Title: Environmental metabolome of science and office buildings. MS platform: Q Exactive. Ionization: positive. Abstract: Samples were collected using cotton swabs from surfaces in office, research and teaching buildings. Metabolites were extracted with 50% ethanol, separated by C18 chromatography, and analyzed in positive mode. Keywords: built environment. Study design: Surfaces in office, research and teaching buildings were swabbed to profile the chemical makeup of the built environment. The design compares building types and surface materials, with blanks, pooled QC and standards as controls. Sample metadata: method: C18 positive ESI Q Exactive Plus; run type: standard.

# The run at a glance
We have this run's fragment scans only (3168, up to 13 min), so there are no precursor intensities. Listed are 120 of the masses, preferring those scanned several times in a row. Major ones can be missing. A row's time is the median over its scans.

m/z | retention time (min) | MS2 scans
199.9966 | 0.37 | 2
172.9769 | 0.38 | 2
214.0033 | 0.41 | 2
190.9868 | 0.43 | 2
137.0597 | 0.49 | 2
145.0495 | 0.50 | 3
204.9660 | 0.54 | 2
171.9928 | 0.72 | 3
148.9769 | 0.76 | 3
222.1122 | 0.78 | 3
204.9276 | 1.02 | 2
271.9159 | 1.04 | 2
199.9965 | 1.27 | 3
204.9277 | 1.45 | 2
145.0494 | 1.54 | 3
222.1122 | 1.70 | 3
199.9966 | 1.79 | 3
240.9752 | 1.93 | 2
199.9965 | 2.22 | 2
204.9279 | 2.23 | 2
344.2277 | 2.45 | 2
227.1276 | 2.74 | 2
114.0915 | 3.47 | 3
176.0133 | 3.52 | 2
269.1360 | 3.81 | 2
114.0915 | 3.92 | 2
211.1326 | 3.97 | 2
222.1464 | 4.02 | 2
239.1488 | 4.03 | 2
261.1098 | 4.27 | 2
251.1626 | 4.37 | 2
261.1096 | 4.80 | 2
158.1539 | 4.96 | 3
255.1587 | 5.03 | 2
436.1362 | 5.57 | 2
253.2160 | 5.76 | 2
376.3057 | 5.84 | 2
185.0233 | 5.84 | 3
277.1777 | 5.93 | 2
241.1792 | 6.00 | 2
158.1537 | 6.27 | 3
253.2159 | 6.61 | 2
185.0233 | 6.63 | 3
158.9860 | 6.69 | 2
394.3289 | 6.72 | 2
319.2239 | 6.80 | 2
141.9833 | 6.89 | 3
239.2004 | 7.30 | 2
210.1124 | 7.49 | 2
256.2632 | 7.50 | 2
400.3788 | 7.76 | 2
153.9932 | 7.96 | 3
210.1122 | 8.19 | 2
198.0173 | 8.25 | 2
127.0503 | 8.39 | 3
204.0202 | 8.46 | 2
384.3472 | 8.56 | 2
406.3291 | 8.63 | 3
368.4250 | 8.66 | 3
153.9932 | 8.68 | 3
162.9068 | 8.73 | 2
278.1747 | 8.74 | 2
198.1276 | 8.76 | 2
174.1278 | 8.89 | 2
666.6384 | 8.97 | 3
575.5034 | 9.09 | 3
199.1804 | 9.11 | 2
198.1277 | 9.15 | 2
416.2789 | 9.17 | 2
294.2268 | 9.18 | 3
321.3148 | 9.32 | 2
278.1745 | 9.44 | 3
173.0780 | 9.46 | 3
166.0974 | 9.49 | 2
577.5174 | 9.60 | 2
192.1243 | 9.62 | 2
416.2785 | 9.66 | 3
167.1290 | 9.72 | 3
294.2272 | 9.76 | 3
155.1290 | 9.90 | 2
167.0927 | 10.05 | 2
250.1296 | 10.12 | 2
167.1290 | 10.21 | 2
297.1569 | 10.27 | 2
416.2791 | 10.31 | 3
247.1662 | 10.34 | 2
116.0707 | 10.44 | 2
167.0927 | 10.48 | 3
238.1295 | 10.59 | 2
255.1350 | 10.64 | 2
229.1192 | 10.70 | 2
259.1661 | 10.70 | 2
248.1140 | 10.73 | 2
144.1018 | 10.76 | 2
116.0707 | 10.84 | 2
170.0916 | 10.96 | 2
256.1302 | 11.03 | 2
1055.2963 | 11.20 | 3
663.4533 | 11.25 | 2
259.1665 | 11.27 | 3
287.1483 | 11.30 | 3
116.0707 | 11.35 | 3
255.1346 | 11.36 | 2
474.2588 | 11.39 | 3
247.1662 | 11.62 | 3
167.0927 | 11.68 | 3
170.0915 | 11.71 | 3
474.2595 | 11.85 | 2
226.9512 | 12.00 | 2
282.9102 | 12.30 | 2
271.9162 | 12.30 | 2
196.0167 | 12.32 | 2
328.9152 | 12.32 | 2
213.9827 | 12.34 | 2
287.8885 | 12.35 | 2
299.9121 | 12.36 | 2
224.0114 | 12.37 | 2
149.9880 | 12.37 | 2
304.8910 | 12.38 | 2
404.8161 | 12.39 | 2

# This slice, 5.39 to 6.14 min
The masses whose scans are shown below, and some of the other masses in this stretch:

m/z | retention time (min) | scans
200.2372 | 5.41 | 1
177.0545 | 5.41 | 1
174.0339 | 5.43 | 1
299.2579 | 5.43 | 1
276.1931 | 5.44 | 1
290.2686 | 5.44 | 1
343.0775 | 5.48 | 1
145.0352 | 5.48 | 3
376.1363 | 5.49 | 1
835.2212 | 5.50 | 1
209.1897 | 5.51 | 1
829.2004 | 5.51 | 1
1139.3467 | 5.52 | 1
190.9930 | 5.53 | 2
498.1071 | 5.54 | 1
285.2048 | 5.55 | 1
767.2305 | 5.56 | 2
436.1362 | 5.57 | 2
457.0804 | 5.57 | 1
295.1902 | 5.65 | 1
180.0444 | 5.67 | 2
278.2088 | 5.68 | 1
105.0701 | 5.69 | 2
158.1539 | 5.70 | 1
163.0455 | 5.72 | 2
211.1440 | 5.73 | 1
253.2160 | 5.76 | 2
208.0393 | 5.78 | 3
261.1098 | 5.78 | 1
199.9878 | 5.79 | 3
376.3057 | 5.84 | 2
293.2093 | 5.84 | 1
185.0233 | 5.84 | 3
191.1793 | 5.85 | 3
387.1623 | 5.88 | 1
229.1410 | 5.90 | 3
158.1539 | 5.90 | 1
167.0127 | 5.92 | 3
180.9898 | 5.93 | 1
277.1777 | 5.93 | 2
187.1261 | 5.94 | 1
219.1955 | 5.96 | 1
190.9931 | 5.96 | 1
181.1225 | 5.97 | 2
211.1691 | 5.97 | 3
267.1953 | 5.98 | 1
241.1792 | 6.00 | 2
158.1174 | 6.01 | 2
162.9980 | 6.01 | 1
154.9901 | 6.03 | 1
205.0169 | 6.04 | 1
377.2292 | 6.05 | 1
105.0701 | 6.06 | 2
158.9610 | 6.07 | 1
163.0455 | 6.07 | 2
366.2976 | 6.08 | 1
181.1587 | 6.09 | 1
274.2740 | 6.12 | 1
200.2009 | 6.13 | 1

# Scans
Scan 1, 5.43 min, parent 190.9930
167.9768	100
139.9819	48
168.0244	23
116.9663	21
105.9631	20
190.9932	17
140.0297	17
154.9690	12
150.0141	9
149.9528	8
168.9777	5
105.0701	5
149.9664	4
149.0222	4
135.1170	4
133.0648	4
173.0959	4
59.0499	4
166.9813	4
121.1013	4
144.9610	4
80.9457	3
Likely inorganic or metal-containing ion. Confidence 0.80.

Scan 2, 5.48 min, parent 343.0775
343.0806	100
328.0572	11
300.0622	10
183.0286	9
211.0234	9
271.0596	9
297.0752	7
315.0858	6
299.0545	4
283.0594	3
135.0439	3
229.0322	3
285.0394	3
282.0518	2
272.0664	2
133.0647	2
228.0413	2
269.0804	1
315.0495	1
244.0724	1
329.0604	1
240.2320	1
Candidate ion formulas, none certain: C16H16NaO7+ 0.23.

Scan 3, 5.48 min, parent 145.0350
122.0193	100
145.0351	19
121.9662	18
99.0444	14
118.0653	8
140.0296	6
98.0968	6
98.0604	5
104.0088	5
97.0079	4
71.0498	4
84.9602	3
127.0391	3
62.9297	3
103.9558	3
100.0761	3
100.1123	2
Unknown.

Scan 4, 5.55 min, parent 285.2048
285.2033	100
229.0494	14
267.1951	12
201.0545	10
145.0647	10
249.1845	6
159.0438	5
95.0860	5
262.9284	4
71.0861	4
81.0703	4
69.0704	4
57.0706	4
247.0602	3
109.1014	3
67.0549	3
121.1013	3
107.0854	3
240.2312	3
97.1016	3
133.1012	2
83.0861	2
Mass differences fit H2O to 267.1951, 2 H2O to 249.1845. Low-mass fragments fit 121.1013 C9H13+, 109.1014 C8H13+, 107.0854 C8H11+, 97.1016 C7H13+, 95.0860 C7H11+, 83.0861 C6H11+, 81.0703 C6H9+, 71.0861 C5H11+, 69.0704 C5H9+, 67.0549 C5H7+, 57.0706 C4H9+.

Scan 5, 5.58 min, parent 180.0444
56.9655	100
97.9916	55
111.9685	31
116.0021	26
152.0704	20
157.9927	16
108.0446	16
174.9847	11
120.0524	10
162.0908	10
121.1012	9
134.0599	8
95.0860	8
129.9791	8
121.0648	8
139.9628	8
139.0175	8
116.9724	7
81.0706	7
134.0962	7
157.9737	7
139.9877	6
Unassigned.

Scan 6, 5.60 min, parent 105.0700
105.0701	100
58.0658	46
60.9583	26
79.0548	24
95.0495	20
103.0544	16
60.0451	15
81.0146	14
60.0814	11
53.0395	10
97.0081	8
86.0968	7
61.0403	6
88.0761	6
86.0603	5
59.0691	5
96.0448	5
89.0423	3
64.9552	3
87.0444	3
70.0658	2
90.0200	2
Low-mass fragments fit 103.0544 C8H7+, 79.0548 C6H7+.

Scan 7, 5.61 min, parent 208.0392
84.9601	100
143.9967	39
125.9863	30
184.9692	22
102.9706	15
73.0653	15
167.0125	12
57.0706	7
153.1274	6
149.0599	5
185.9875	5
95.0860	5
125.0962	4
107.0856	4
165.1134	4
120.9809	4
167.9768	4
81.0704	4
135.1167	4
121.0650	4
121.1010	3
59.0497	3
Probably not a sample metabolite as such: calcium adduct ion, CaC7H10N3O2+. Confidence 0.66.

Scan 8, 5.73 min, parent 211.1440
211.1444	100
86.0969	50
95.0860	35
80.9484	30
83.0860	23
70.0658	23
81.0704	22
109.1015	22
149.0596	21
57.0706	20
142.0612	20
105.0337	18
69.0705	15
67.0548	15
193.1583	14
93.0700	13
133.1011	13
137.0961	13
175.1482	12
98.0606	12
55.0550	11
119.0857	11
Best ion formula, uncertain: C11H19N2O2+. Confidence 0.89.
Peak assignments:
- m/z 211.1444 precursor
- m/z 137.0961 C9H13O+ loss of C2H6N2O
- m/z 133.1011 C10H13+ loss of CH6N2O2
- m/z 119.0857 C9H11+ loss of C2H8N2O2
- m/z 109.1015 C8H13+
- m/z 105.0337 C7H5O+
- m/z 98.0606 C5H8NO+
- m/z 95.0860 C7H11+
- m/z 93.0700 C7H9+
- m/z 86.0969 C5H12N+
- m/z 83.0860 C6H11+
- m/z 81.0704 C6H9+
- m/z 70.0658 C4H8N+
- m/z 69.0705 C5H9+
- m/z 67.0548 C5H7+
- m/z 57.0706 C4H9+
- m/z 55.0550 C4H7+

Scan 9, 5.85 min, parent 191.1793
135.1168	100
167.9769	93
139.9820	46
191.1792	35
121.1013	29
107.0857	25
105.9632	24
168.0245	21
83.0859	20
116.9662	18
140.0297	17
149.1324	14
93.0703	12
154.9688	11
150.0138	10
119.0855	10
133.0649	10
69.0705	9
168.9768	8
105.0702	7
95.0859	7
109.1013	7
Best ion formula, uncertain: C14H23+. Possibly formed in the source.

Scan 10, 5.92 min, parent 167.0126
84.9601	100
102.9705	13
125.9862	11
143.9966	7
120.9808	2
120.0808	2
Likely inorganic or metal-containing ion. Confidence 0.80.

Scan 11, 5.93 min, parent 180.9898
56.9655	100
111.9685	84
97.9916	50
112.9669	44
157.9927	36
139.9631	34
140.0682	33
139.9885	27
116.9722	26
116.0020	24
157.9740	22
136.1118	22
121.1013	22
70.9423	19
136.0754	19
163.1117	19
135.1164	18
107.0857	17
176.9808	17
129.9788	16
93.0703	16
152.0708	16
Probably not a sample metabolite as such: calcium adduct ion, CaC3H6N2O3Na+. Confidence 0.51.

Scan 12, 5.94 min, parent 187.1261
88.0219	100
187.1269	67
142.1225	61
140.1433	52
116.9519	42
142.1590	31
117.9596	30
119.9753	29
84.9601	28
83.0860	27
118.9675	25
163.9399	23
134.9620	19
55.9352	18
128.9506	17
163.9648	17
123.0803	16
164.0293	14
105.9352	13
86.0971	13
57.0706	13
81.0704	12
Likely inorganic or metal-containing ion. This scan alone may not settle the call. Confidence 0.78.

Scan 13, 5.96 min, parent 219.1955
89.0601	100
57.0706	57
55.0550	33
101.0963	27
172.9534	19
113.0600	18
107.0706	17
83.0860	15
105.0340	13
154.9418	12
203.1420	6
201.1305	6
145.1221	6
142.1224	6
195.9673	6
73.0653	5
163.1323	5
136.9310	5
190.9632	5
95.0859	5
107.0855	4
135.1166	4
[M+H]+ of C12H26O3; best candidate, uncertain: 1-[2-(2-butoxyethoxy)ethoxy]butane, CCCCOCCOCCOCCCC. Confidence 0.69. Likely class: Organooxygen compounds.
Structure candidates for C12H26O3 [M+H]+, most likely first:
- 1-[2-(2-butoxyethoxy)ethoxy]butane, CCCCOCCOCCOCCCC 0.69
- something else 0.31
Peak assignments:
- m/z 163.1323 C8H19O3+ loss of C4H8
- m/z 145.1221 C8H17O2+ loss of C4H10O
- m/z 107.0855 C8H11+
- m/z 107.0706 C4H11O3+
- m/z 101.0963 C6H13O+
- m/z 95.0859 C7H11+
- m/z 83.0860 C6H11+
- m/z 73.0653 C4H9O+
- m/z 57.0706 C4H9+
- m/z 55.0550 C4H7+

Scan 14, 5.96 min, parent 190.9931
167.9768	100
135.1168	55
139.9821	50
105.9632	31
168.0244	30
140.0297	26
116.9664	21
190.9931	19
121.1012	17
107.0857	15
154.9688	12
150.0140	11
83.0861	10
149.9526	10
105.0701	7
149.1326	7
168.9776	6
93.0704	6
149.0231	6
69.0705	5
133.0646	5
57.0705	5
Likely inorganic or metal-containing ion. This scan alone may not settle the call. Confidence 0.78.

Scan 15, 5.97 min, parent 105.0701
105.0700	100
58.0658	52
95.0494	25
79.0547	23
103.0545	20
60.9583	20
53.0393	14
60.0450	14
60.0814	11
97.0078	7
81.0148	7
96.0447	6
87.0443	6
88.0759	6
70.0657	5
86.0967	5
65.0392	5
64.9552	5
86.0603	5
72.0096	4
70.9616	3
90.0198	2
Low-mass fragments fit 103.0545 C8H7+, 79.0547 C6H7+, 65.0392 C5H5+, 53.0393 C4H5+.

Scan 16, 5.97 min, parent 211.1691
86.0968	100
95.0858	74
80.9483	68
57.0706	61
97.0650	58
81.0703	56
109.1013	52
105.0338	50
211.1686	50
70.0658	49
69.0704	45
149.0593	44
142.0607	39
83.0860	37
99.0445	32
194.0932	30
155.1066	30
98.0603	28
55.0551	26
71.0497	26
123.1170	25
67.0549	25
Mass differences fit C4H8 to 155.1066. Low-mass fragments fit 123.1170 C9H15+, 109.1013 C8H13+, 99.0445 C5H7O2+, 97.0650 C6H9O+, 95.0858 C7H11+, 83.0860 C6H11+, 81.0703 C6H9+, 71.0497 C4H7O+, 69.0704 C5H9+, 67.0549 C5H7+, 57.0706 C4H9+, 55.0551 C4H7+.

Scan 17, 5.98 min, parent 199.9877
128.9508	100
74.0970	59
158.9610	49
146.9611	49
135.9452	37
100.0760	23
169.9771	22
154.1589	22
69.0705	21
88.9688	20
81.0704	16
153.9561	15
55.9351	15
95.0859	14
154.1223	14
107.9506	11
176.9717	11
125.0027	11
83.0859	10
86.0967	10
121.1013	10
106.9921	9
Probably not a sample metabolite as such: iron adduct ion, FeC5H8N2O3+. Confidence 0.96.

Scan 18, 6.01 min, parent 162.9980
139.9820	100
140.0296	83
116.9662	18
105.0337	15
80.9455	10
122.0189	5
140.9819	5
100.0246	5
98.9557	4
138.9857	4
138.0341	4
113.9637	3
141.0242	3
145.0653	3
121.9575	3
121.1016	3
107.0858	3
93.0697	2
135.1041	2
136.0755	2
Likely inorganic or metal-containing ion. This scan alone may not settle the call. Confidence 0.78.

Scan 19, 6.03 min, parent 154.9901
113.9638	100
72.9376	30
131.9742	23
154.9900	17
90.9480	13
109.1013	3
Likely inorganic or metal-containing ion. Confidence 0.80.

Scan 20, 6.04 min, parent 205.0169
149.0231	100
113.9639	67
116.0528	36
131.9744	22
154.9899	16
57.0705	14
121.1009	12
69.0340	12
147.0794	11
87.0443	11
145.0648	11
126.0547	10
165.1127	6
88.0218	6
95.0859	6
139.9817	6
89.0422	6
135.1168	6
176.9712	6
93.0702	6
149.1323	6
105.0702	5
Low-mass fragments fit 87.0443 C4H7O2+, 69.0340 C4H5O+.

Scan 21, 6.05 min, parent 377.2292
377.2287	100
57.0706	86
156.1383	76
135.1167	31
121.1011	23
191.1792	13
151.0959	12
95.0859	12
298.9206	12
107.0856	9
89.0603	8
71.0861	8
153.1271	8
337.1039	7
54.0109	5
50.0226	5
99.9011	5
Best ion formula, uncertain: C20H34NaO5+. Another ion of the same compound would help confirm this. Confidence 0.67.
Peak assignments:
- m/z 377.2287 precursor
- m/z 191.1792 C14H23+
- m/z 153.1271 C10H17O+
- m/z 151.0959 C6H15O4+
- m/z 135.1167 C10H15+
- m/z 121.1011 C9H13+
- m/z 107.0856 C8H11+
- m/z 95.0859 C7H11+
- m/z 71.0861 C5H11+
- m/z 57.0706 C4H9+

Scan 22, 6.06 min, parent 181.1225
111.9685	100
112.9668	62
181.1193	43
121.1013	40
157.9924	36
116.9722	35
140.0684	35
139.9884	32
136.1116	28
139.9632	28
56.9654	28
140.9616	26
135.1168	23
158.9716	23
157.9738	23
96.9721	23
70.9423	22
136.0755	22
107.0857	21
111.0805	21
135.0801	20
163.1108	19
Ion C11H17O2+, likely [M+H]+ of C11H16O2; structure open. Some main peaks are unassigned, so the spectrum may be mixed.

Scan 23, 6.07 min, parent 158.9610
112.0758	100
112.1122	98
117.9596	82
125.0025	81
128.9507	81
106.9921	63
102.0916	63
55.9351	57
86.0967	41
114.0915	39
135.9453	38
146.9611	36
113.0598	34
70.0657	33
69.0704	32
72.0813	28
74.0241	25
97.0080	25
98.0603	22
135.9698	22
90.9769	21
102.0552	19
Probably not a sample metabolite as such: iron adduct ion, FeC3H5NO3+. This scan alone may not settle the call. Confidence 0.92.

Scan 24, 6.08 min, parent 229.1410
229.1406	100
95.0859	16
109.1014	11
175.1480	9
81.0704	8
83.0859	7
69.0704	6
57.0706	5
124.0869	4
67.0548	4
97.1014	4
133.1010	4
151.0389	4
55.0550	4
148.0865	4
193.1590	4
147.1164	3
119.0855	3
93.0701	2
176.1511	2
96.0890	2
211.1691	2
Best ion formula, uncertain: C10H22NaO4+. This spectrum alone may not be enough to confirm it. Confidence 0.73.
Peak assignments:
- m/z 229.1406 precursor
- m/z 133.1010 C10H13+
- m/z 119.0855 C9H11+
- m/z 109.1014 C8H13+
- m/z 97.1014 C7H13+
- m/z 95.0859 C7H11+
- m/z 93.0701 C7H9+
- m/z 83.0859 C6H11+
- m/z 81.0704 C6H9+
- m/z 69.0704 C5H9+
- m/z 67.0548 C5H7+
- m/z 57.0706 C4H9+
- m/z 55.0550 C4H7+

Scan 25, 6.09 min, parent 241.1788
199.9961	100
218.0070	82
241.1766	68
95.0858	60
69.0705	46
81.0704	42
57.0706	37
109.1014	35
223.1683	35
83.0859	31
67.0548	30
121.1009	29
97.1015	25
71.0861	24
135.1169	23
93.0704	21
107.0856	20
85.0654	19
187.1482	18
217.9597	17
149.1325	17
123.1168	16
Ion C14H25O3+, likely [M+H]+ of C14H24O3; structure open. This scan alone may not settle the call. Confidence 0.73.
Peak assignments:
- m/z 187.1482 C14H19+ loss of 3 H2O
- m/z 149.1325 C11H17+ loss of C3H8O3
- m/z 135.1169 C10H15+
- m/z 123.1168 C9H15+
- m/z 121.1009 C9H13+
- m/z 109.1014 C8H13+
- m/z 107.0856 C8H11+
- m/z 97.1015 C7H13+
- m/z 95.0858 C7H11+
- m/z 93.0704 C7H9+
- m/z 85.0654 C5H9O+
- m/z 83.0859 C6H11+
- m/z 81.0704 C6H9+
- m/z 71.0861 C5H11+
- m/z 69.0705 C5H9+
- m/z 67.0548 C5H7+
- m/z 57.0706 C4H9+

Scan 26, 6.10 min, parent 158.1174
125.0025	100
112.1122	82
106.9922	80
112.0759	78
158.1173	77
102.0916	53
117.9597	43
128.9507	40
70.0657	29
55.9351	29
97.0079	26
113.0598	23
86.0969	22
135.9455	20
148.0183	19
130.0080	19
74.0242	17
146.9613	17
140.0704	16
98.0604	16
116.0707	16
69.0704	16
Ion C8H16NO2+, likely [M+H]+ of C8H15NO2; structure open. Confidence 0.83.
Peak assignments:
- m/z 158.1173 precursor
- m/z 116.0707 C5H10NO2+ loss of C3H6
- m/z 113.0598 C6H9O2+ loss of C2H7N
- m/z 112.1122 C7H14N+ loss of CH2O2
- m/z 112.0759 C6H10NO+ loss of C2H6O
- m/z 102.0916 C5H12NO+ loss of C3H4O
- m/z 98.0604 C5H8NO+ loss of C3H8O
- m/z 86.0969 C5H12N+ loss of C3H4O2
- m/z 74.0242 C2H4NO2+ loss of C6H12
- m/z 70.0657 C4H8N+ loss of C4H8O2
- m/z 69.0704 C5H9+ loss of C3H7NO2

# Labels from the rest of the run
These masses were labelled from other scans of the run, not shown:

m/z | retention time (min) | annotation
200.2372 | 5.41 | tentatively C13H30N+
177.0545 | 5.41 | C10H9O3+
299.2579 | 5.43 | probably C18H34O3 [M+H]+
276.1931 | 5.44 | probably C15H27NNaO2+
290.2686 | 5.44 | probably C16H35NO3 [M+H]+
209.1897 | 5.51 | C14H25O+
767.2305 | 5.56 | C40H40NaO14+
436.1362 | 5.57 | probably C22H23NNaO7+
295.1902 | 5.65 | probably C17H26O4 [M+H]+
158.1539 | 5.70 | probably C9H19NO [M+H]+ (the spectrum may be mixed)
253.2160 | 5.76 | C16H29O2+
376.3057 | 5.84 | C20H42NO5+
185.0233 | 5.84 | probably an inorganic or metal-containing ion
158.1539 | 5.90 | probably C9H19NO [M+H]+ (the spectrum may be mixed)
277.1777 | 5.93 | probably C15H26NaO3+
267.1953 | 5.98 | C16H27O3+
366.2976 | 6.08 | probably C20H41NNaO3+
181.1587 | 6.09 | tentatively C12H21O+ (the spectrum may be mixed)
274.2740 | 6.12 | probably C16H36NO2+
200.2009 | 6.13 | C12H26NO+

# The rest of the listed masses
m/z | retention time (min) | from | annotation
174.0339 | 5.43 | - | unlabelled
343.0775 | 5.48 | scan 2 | unlabelled
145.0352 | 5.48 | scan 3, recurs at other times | unlabelled (perhaps background, or a peak's tail)
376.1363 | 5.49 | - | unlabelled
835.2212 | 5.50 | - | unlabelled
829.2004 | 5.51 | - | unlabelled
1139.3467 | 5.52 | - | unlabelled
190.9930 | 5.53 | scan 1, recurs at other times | probably an inorganic or metal-containing ion (perhaps background, or a peak's tail)
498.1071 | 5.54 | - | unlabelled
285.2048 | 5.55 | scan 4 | unlabelled
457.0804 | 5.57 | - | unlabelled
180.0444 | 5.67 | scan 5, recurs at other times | unlabelled (perhaps background, or a peak's tail)
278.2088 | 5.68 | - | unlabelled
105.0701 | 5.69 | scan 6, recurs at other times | unlabelled (perhaps background, or a peak's tail)
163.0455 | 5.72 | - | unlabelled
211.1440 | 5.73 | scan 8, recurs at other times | tentatively C11H19N2O2+ (perhaps background, or a peak's tail)
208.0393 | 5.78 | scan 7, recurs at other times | probably a calcium adduct ion (perhaps background, or a peak's tail)
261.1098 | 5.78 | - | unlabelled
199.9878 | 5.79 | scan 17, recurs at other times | probably an iron adduct ion (perhaps background, or a peak's tail)
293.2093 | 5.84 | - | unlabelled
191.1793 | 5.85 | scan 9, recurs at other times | tentatively C14H23+ (perhaps background, or a peak's tail)
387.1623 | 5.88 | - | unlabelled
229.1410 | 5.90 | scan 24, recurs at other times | tentatively C10H22NaO4+ (perhaps background, or a peak's tail)
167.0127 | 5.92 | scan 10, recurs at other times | probably an inorganic or metal-containing ion (perhaps background, or a peak's tail)
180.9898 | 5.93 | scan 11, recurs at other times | probably a calcium adduct ion (perhaps background, or a peak's tail)
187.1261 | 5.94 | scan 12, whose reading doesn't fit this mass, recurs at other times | unlabelled (perhaps background, or a peak's tail)
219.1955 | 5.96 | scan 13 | tentatively 1-[2-(2-butoxyethoxy)ethoxy]butane, C12H26O3 [M+H]+, usually a lab contaminant
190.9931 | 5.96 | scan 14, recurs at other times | probably an inorganic or metal-containing ion (perhaps background, or a peak's tail)
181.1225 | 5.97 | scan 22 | probably C11H16O2 [M+H]+ (the spectrum may be mixed)
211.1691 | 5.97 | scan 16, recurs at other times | unlabelled (perhaps background, or a peak's tail)
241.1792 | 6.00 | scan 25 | probably C14H24O3 [M+H]+
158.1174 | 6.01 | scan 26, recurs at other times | probably C8H15NO2 [M+H]+ (perhaps background, or a peak's tail)
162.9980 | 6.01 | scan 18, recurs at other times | probably an inorganic or metal-containing ion (perhaps background, or a peak's tail)
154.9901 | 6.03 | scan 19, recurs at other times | probably an inorganic or metal-containing ion (perhaps background, or a peak's tail)
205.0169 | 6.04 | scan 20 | unlabelled
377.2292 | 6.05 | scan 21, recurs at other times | tentatively C20H34NaO5+ (perhaps background, or a peak's tail)
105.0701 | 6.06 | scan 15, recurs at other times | unlabelled (perhaps background, or a peak's tail)
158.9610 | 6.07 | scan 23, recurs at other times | probably an iron adduct ion (perhaps background, or a peak's tail)
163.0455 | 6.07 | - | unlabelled